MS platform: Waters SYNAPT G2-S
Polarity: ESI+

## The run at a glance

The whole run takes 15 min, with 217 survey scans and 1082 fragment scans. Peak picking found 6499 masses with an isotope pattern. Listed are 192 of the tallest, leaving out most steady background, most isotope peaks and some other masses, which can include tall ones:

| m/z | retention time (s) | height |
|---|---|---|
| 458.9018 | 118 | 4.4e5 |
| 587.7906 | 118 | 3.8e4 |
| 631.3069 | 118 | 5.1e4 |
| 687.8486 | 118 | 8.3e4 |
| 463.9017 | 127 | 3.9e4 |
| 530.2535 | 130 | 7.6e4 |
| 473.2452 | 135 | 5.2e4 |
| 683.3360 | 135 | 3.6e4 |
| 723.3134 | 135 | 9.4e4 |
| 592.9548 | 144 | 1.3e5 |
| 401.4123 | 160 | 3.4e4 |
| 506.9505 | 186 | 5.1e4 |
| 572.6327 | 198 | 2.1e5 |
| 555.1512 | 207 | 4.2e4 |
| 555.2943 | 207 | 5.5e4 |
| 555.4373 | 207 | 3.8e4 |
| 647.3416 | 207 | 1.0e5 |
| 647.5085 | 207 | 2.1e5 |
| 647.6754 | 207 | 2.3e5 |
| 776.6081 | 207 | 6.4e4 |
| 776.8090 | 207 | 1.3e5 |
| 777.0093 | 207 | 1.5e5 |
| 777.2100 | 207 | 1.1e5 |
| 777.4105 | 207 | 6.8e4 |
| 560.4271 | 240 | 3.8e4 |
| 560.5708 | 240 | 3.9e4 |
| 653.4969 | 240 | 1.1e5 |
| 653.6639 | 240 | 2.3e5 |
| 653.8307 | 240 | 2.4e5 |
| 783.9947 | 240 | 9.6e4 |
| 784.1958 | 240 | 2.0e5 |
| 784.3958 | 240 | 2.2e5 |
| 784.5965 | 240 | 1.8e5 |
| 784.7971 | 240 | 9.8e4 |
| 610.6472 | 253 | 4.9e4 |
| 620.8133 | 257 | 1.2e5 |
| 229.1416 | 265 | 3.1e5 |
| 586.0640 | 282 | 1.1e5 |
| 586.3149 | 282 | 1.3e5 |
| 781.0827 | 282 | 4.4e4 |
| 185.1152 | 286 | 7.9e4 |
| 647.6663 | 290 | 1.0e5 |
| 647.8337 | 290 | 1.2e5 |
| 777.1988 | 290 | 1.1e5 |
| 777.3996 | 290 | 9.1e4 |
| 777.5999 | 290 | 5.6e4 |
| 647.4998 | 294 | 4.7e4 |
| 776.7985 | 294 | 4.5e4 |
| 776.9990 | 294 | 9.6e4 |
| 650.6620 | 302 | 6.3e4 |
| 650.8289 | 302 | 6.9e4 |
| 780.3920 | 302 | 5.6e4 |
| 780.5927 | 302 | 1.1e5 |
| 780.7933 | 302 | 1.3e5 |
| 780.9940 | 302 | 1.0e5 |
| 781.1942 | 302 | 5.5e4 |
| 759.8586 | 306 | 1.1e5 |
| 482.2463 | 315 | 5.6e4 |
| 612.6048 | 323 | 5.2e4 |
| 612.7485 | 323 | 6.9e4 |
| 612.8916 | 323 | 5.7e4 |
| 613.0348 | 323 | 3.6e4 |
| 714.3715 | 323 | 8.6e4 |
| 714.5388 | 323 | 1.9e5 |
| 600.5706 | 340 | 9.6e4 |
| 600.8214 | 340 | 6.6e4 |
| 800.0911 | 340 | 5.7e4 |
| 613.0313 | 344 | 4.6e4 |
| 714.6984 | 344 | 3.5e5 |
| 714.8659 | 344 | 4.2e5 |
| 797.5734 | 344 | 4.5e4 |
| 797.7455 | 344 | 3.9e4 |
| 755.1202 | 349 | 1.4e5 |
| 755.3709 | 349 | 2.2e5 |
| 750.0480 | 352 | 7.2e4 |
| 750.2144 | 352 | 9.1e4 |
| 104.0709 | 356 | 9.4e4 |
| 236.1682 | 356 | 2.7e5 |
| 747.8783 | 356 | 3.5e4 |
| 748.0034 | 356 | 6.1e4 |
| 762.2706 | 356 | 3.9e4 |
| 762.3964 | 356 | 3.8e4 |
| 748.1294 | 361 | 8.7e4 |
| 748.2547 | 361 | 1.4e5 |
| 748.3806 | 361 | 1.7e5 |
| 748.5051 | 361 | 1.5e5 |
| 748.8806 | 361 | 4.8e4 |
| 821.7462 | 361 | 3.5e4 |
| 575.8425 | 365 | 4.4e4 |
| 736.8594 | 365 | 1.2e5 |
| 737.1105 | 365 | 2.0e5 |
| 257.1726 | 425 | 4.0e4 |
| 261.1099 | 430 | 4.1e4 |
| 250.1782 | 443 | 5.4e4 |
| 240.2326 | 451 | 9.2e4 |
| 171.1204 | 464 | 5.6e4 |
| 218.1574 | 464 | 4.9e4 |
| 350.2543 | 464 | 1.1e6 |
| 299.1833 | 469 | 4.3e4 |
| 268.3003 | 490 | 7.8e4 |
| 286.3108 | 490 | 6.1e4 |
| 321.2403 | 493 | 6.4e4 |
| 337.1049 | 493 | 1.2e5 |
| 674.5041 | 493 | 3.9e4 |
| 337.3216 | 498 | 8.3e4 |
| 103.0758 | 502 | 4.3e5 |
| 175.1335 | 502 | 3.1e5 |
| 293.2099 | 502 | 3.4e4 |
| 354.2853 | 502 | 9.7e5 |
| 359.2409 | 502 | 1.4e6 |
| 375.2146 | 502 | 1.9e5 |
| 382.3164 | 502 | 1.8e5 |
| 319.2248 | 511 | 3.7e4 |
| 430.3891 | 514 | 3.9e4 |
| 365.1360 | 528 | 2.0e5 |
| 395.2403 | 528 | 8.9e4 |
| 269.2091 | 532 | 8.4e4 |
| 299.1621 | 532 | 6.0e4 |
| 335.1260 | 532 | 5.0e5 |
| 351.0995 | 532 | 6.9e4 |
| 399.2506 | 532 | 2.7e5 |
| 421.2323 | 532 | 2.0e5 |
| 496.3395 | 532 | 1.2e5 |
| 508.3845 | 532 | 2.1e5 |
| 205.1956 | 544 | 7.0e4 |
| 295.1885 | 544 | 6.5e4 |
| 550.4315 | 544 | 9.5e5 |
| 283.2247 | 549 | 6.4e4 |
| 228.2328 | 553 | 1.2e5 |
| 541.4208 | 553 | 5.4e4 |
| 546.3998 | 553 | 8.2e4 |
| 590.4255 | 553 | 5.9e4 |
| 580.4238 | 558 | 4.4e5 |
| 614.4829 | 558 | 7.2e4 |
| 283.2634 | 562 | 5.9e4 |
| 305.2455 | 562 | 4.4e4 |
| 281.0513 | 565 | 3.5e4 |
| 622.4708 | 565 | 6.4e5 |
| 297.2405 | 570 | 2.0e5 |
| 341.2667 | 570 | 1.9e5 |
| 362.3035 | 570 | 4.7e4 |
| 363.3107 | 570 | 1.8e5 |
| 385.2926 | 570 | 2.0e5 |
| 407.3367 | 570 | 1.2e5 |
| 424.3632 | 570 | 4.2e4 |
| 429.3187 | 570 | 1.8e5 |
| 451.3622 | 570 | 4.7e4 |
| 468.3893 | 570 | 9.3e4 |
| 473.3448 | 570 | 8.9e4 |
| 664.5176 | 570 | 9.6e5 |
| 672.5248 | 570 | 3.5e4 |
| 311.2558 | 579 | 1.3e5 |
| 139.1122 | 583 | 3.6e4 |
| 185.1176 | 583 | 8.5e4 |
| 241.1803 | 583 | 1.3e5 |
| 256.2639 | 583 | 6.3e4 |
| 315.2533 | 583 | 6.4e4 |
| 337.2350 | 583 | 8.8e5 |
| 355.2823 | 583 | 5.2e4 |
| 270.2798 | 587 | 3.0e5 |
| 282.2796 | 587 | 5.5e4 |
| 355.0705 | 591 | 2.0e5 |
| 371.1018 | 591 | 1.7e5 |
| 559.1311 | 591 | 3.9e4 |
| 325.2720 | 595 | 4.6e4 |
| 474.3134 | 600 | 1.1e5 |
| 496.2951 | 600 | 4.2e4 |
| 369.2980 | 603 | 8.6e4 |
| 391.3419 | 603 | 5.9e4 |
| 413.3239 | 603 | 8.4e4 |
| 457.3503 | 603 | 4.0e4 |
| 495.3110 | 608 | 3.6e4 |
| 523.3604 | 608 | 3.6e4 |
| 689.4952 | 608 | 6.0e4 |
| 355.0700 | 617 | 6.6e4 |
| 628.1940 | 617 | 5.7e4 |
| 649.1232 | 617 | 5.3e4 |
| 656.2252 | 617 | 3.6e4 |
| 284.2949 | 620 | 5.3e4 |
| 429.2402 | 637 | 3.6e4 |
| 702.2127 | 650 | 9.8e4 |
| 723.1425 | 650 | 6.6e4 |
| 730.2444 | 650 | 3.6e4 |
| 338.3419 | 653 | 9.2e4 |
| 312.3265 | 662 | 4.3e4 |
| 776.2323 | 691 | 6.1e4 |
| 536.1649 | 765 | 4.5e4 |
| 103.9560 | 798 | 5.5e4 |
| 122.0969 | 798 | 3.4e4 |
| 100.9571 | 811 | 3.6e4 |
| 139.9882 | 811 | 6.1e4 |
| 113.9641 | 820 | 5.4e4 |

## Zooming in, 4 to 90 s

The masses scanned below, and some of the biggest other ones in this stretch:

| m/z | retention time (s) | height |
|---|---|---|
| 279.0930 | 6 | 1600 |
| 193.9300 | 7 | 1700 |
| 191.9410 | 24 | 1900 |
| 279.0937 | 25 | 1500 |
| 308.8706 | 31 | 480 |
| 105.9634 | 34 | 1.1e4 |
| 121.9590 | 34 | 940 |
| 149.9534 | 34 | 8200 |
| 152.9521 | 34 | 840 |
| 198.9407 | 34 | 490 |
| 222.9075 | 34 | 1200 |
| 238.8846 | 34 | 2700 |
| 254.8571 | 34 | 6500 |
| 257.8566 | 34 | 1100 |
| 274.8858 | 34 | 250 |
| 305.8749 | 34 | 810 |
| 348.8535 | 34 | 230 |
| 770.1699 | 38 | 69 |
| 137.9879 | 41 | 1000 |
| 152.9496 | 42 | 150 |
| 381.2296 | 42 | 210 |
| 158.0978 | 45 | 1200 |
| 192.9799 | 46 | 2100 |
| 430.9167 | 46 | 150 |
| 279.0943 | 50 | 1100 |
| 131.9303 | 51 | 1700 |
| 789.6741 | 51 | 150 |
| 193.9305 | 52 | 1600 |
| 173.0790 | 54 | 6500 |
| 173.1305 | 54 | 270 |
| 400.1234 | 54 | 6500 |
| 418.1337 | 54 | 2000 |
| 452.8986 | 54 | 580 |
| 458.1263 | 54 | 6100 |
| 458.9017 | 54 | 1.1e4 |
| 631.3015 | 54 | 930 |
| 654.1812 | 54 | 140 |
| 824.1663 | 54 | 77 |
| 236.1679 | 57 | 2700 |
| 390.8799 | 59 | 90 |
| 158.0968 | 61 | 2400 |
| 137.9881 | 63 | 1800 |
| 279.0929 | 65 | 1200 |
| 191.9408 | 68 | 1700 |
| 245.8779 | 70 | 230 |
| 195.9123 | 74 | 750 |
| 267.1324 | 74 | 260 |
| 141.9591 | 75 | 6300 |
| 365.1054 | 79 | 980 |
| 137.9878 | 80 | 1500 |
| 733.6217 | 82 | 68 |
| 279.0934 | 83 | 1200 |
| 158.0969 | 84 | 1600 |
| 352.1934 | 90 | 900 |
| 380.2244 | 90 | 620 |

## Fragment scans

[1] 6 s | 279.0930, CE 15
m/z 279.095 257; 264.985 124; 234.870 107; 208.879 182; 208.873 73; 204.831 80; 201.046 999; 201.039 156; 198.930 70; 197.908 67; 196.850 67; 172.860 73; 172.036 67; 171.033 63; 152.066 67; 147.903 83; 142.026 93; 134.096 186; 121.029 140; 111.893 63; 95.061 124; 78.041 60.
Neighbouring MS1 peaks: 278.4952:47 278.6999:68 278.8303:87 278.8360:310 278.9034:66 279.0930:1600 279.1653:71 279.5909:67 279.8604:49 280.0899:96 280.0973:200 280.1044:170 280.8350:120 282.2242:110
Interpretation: Tentatively Triphenylphosphine oxide, O=P(c1ccccc1)(c1ccccc1)c1ccccc1 (C18H15OP, [M+H]+).

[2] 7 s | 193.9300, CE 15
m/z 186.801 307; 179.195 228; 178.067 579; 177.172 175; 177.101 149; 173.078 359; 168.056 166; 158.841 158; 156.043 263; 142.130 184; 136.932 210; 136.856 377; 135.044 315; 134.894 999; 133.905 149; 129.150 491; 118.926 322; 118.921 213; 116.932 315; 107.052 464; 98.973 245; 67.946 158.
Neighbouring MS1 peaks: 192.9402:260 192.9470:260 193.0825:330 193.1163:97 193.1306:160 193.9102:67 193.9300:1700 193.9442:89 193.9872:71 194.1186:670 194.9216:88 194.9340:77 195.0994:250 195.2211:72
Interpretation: Reads as inorganic or metal-containing ion. This scan alone may not settle the call.

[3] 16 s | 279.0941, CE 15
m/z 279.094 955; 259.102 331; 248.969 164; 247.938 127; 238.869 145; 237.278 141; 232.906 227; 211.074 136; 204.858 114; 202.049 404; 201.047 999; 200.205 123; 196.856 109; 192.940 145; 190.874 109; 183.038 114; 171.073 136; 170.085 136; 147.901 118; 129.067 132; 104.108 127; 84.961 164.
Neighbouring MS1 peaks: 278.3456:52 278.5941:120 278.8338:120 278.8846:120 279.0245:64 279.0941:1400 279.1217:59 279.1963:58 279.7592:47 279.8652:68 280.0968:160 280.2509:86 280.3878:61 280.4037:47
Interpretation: Ion formula C18H16OP+; adduct and structure open. This scan alone may not settle the call. Much of the strong signal is not assigned to this ion.

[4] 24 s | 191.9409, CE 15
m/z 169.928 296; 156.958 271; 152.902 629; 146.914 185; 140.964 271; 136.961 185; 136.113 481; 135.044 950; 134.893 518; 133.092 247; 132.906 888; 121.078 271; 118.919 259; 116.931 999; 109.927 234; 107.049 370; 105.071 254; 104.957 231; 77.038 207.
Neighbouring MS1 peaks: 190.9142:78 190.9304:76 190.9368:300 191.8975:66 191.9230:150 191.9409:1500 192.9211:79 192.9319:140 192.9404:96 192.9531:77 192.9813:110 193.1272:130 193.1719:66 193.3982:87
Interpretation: No confident formula. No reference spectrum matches.

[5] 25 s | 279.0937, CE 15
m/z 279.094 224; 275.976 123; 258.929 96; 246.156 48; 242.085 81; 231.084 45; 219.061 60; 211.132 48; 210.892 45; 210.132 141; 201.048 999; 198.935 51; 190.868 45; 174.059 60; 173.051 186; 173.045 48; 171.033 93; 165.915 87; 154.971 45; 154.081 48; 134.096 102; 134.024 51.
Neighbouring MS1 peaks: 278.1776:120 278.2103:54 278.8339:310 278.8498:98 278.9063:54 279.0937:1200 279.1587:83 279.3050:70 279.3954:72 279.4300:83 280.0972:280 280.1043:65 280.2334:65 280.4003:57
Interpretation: C18H15OP, seen as [M+H]+; assigned to Triphenylphosphine oxide, O=P(c1ccccc1)(c1ccccc1)c1ccccc1.
Chance of each structure for C18H15OP [M+H]+:
- Triphenylphosphine oxide, O=P(c1ccccc1)(c1ccccc1)c1ccccc1 (0.92)
- none of these (0.08)
Annotated peaks:
- 279.094 precursor
- 201.048 C12H10OP+ from *P(=O)(c1ccccc1)c1ccccc1

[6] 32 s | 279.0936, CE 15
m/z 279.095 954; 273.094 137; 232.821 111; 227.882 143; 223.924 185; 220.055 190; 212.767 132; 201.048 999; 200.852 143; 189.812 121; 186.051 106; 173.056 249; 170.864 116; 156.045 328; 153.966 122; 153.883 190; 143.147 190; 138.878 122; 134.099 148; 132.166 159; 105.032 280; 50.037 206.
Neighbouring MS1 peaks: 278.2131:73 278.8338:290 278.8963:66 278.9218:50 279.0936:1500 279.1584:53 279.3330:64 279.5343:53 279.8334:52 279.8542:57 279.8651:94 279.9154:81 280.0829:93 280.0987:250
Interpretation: Tentatively Triphenylphosphine oxide, O=P(c1ccccc1)(c1ccccc1)c1ccccc1 (C18H15OP, [M+H]+). Much of the strong signal is not assigned to this ion.

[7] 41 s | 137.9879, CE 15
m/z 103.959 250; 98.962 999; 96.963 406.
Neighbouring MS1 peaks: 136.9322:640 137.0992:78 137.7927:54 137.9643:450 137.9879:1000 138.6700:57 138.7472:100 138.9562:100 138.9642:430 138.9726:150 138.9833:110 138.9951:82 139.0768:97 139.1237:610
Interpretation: Reads as inorganic or metal-containing ion. This scan alone may not settle the call. The spectrum may be mixed.

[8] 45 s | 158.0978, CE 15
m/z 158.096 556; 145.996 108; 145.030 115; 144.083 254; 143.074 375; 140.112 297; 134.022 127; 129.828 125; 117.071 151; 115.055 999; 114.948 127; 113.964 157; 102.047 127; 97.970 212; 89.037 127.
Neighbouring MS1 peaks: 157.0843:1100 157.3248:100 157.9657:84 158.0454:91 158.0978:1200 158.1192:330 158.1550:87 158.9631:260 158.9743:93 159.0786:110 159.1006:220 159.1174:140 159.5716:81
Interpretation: No confident formula. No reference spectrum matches. The spectrum may be mixed.

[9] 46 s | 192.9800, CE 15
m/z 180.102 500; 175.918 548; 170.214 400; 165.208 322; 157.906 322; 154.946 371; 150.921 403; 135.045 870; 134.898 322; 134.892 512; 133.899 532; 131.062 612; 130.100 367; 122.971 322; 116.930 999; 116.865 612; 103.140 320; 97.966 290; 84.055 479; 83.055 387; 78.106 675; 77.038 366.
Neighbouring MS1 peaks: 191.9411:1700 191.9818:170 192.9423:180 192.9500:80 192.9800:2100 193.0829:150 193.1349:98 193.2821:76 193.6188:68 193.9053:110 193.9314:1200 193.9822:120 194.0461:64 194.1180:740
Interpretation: No confident formula. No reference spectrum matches.

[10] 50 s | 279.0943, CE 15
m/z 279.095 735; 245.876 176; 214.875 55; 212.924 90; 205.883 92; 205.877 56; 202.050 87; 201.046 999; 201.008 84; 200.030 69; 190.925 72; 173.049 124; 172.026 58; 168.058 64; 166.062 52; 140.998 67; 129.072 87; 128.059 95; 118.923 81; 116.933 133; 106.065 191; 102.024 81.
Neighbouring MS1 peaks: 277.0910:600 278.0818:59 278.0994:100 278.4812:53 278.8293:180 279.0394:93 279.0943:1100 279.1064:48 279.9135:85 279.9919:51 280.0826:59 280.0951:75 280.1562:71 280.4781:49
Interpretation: Tentatively Triphenylphosphine oxide, O=P(c1ccccc1)(c1ccccc1)c1ccccc1 (C18H15OP, [M+H]+).
Chance of each structure for C18H15OP [M+H]+:
- Triphenylphosphine oxide, O=P(c1ccccc1)(c1ccccc1)c1ccccc1 (0.61)
- none of these (0.39)
Annotated peaks:
- 279.095 precursor
- 201.046 C12H10OP+ (C6H6 lost)

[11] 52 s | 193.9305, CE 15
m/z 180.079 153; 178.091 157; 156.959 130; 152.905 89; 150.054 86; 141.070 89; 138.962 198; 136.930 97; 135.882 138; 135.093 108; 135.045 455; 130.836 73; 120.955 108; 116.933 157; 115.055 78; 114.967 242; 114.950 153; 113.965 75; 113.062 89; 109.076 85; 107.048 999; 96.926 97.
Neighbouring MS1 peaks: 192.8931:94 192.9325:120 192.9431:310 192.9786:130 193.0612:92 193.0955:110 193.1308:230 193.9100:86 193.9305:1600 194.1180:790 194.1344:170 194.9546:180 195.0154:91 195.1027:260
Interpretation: No confident formula. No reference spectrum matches. The spectrum may be mixed.

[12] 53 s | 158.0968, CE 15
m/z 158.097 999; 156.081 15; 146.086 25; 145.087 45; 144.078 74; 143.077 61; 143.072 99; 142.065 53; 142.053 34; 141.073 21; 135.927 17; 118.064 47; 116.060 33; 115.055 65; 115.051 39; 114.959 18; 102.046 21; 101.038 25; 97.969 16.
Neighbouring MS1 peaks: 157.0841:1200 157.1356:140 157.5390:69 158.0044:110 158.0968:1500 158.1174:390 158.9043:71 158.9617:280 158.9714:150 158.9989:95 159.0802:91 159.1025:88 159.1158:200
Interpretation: Ion formula probably C11H12N+. This spectrum alone may not be enough to confirm it. The spectrum may be mixed.

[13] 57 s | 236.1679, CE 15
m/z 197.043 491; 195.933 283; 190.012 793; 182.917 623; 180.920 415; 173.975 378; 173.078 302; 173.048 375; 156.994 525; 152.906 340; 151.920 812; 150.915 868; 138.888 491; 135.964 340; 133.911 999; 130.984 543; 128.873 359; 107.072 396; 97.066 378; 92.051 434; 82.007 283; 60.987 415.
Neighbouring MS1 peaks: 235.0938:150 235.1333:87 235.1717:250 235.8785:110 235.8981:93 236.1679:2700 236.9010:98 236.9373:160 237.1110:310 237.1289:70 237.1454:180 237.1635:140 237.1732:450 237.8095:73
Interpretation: No confident formula. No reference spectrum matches.

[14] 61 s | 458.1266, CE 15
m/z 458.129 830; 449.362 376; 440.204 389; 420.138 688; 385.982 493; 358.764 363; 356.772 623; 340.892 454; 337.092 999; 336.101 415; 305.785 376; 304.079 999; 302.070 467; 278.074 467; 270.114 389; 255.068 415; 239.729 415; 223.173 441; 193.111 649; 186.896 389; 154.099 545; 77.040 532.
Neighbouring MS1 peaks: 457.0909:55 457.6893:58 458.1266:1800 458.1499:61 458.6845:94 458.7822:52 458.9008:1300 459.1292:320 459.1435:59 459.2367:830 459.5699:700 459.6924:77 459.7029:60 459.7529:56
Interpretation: Candidate ion formulas, none certain: C26H18F2N3O3+, score 0.24. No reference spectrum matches.

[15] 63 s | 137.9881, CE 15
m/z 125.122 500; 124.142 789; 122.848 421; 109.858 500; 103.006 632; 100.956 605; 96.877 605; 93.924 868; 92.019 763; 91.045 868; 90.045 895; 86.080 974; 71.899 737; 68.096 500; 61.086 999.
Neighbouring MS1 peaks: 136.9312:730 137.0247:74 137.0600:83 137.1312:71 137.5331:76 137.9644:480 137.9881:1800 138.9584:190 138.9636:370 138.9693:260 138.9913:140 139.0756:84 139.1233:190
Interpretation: Reads as inorganic or metal-containing ion. This scan alone may not settle the call.

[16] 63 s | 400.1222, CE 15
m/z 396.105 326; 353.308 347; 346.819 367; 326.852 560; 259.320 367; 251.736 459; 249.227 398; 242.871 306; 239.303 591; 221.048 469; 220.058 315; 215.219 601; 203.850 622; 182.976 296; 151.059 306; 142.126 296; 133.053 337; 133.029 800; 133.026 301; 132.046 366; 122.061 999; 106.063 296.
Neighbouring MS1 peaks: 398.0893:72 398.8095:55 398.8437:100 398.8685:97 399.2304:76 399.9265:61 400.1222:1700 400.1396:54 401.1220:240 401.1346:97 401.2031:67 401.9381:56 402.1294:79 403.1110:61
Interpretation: No confident formula. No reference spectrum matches.

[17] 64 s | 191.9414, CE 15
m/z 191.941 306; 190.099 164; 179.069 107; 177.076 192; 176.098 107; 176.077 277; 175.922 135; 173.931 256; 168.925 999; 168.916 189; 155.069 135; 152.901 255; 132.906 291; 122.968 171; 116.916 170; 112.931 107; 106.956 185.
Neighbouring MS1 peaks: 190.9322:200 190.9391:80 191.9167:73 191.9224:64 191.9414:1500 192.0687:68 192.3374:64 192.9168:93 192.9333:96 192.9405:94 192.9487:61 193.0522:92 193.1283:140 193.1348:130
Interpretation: Reads as inorganic or metal-containing ion. This scan alone may not settle the call.

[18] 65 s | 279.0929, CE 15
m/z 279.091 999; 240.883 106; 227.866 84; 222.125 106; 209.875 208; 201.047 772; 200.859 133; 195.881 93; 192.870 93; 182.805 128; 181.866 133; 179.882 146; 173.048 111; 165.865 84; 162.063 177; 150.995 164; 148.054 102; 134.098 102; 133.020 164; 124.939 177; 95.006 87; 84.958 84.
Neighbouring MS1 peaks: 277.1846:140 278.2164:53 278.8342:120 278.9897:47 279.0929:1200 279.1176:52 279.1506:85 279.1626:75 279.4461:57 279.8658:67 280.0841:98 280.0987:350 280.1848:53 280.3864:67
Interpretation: Mass differences fit C6H6 to 201.047. No confident formula. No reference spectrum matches.

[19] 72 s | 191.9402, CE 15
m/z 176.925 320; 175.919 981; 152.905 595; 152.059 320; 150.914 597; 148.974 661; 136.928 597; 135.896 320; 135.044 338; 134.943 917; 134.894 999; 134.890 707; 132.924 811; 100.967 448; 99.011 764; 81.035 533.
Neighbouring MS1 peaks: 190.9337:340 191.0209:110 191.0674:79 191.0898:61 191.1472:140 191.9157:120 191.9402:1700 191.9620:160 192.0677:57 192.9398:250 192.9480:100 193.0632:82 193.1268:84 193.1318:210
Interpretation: Reads as inorganic or metal-containing ion. This scan alone may not settle the call.

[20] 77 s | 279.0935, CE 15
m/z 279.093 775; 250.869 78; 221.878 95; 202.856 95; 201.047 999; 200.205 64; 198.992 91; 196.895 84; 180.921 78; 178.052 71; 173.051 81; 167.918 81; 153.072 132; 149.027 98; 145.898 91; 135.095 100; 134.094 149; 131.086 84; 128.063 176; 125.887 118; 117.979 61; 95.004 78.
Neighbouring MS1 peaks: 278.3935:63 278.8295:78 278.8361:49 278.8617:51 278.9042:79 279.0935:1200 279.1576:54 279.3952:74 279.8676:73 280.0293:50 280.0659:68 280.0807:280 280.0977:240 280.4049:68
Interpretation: Tentatively Triphenylphosphine oxide, O=P(c1ccccc1)(c1ccccc1)c1ccccc1 (C18H15OP, [M+H]+). The spectrum may be mixed.
Chance of each structure for C18H15OP [M+H]+:
- Triphenylphosphine oxide, O=P(c1ccccc1)(c1ccccc1)c1ccccc1 (0.61)
- none of these (0.39)
Annotated peaks:
- 279.093 precursor
- 201.047 C12H10OP+ (C6H6 lost)

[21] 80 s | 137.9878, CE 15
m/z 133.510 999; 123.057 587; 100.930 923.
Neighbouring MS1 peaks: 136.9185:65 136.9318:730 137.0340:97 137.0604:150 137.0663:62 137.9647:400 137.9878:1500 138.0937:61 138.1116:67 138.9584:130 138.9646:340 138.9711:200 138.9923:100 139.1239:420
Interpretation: Reads as inorganic or metal-containing ion. This scan alone may not settle the call.

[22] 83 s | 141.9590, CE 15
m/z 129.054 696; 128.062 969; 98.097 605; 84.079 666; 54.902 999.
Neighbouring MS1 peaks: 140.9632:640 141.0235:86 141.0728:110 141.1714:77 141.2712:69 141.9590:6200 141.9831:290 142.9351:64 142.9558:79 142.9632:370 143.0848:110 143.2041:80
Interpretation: Reads as inorganic or metal-containing ion. This scan alone may not settle the call.

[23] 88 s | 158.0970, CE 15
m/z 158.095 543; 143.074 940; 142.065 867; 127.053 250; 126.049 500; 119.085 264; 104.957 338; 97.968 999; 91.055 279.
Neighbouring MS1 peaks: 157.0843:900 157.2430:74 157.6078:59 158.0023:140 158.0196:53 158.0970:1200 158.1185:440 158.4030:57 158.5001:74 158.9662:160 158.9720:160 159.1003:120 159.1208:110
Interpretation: No confident formula. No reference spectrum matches. The spectrum may be mixed.

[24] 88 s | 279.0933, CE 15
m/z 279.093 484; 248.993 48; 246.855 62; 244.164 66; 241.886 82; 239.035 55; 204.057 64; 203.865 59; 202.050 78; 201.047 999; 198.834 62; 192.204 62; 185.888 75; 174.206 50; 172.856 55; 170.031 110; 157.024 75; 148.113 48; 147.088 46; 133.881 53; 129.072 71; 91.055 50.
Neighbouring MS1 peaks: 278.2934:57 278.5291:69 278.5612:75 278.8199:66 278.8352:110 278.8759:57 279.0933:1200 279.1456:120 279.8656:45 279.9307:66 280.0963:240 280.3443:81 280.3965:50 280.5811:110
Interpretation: Tentatively Triphenylphosphine oxide, O=P(c1ccccc1)(c1ccccc1)c1ccccc1 (C18H15OP, [M+H]+). Likely class: Benzene and substituted derivatives.
Chance of each structure for C18H15OP [M+H]+:
- Triphenylphosphine oxide, O=P(c1ccccc1)(c1ccccc1)c1ccccc1 (0.61)
- none of these (0.39)
Annotated peaks:
- 279.093 precursor
- 201.047 C12H10OP+ (C6H6 lost)

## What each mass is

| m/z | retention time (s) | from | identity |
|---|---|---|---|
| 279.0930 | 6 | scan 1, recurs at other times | tentatively Triphenylphosphine oxide, C18H15OP [M+H]+, usually a lab contaminant (perhaps background, or a peak's tail) |
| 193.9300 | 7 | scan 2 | probably an inorganic or metal-containing ion |
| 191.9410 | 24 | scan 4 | unknown |
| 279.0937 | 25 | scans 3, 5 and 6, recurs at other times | Triphenylphosphine oxide, C18H15OP [M+H]+, usually a lab contaminant (perhaps background, or a peak's tail) |
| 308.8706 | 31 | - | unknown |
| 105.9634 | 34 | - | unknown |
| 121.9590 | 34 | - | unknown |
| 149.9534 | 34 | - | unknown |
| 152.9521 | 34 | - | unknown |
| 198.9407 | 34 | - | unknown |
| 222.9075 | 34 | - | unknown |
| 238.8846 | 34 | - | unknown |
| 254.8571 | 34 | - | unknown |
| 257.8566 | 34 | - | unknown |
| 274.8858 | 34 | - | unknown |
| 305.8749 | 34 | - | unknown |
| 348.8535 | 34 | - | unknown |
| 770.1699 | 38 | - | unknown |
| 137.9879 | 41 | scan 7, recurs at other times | probably an inorganic or metal-containing ion (perhaps background, or a peak's tail) |
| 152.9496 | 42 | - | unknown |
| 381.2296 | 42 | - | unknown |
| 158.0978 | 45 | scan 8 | unknown |
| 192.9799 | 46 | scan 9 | unknown |
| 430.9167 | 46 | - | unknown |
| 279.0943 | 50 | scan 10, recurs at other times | tentatively Triphenylphosphine oxide, C18H15OP [M+H]+, usually a lab contaminant (perhaps background, or a peak's tail) |
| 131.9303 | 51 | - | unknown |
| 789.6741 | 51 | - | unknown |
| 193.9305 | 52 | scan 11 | unknown |
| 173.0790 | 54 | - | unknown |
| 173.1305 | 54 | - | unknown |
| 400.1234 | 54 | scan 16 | unknown |
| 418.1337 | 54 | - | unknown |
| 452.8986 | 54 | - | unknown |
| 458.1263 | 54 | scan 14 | unknown |
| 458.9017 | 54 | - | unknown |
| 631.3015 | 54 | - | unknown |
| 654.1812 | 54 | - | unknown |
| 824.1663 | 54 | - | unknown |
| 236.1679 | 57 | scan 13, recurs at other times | unknown (perhaps background, or a peak's tail) |
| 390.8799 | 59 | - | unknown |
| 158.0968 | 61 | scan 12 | tentatively C11H12N+ (the spectrum may be mixed) |
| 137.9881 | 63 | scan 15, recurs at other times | probably an inorganic or metal-containing ion (perhaps background, or a peak's tail) |
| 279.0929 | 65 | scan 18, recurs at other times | unknown (perhaps background, or a peak's tail) |
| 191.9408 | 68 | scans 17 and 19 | probably an inorganic or metal-containing ion |
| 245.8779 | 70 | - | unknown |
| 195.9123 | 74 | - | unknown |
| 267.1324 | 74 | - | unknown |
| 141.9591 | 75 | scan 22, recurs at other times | probably an inorganic or metal-containing ion (perhaps background, or a peak's tail) |
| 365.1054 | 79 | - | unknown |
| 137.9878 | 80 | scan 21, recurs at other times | probably an inorganic or metal-containing ion (perhaps background, or a peak's tail) |
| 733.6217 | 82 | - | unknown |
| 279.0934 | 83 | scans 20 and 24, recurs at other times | tentatively Triphenylphosphine oxide, C18H15OP [M+H]+ (the spectrum may be mixed), usually a lab contaminant (perhaps background, or a peak's tail) |
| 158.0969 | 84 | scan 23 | unknown |
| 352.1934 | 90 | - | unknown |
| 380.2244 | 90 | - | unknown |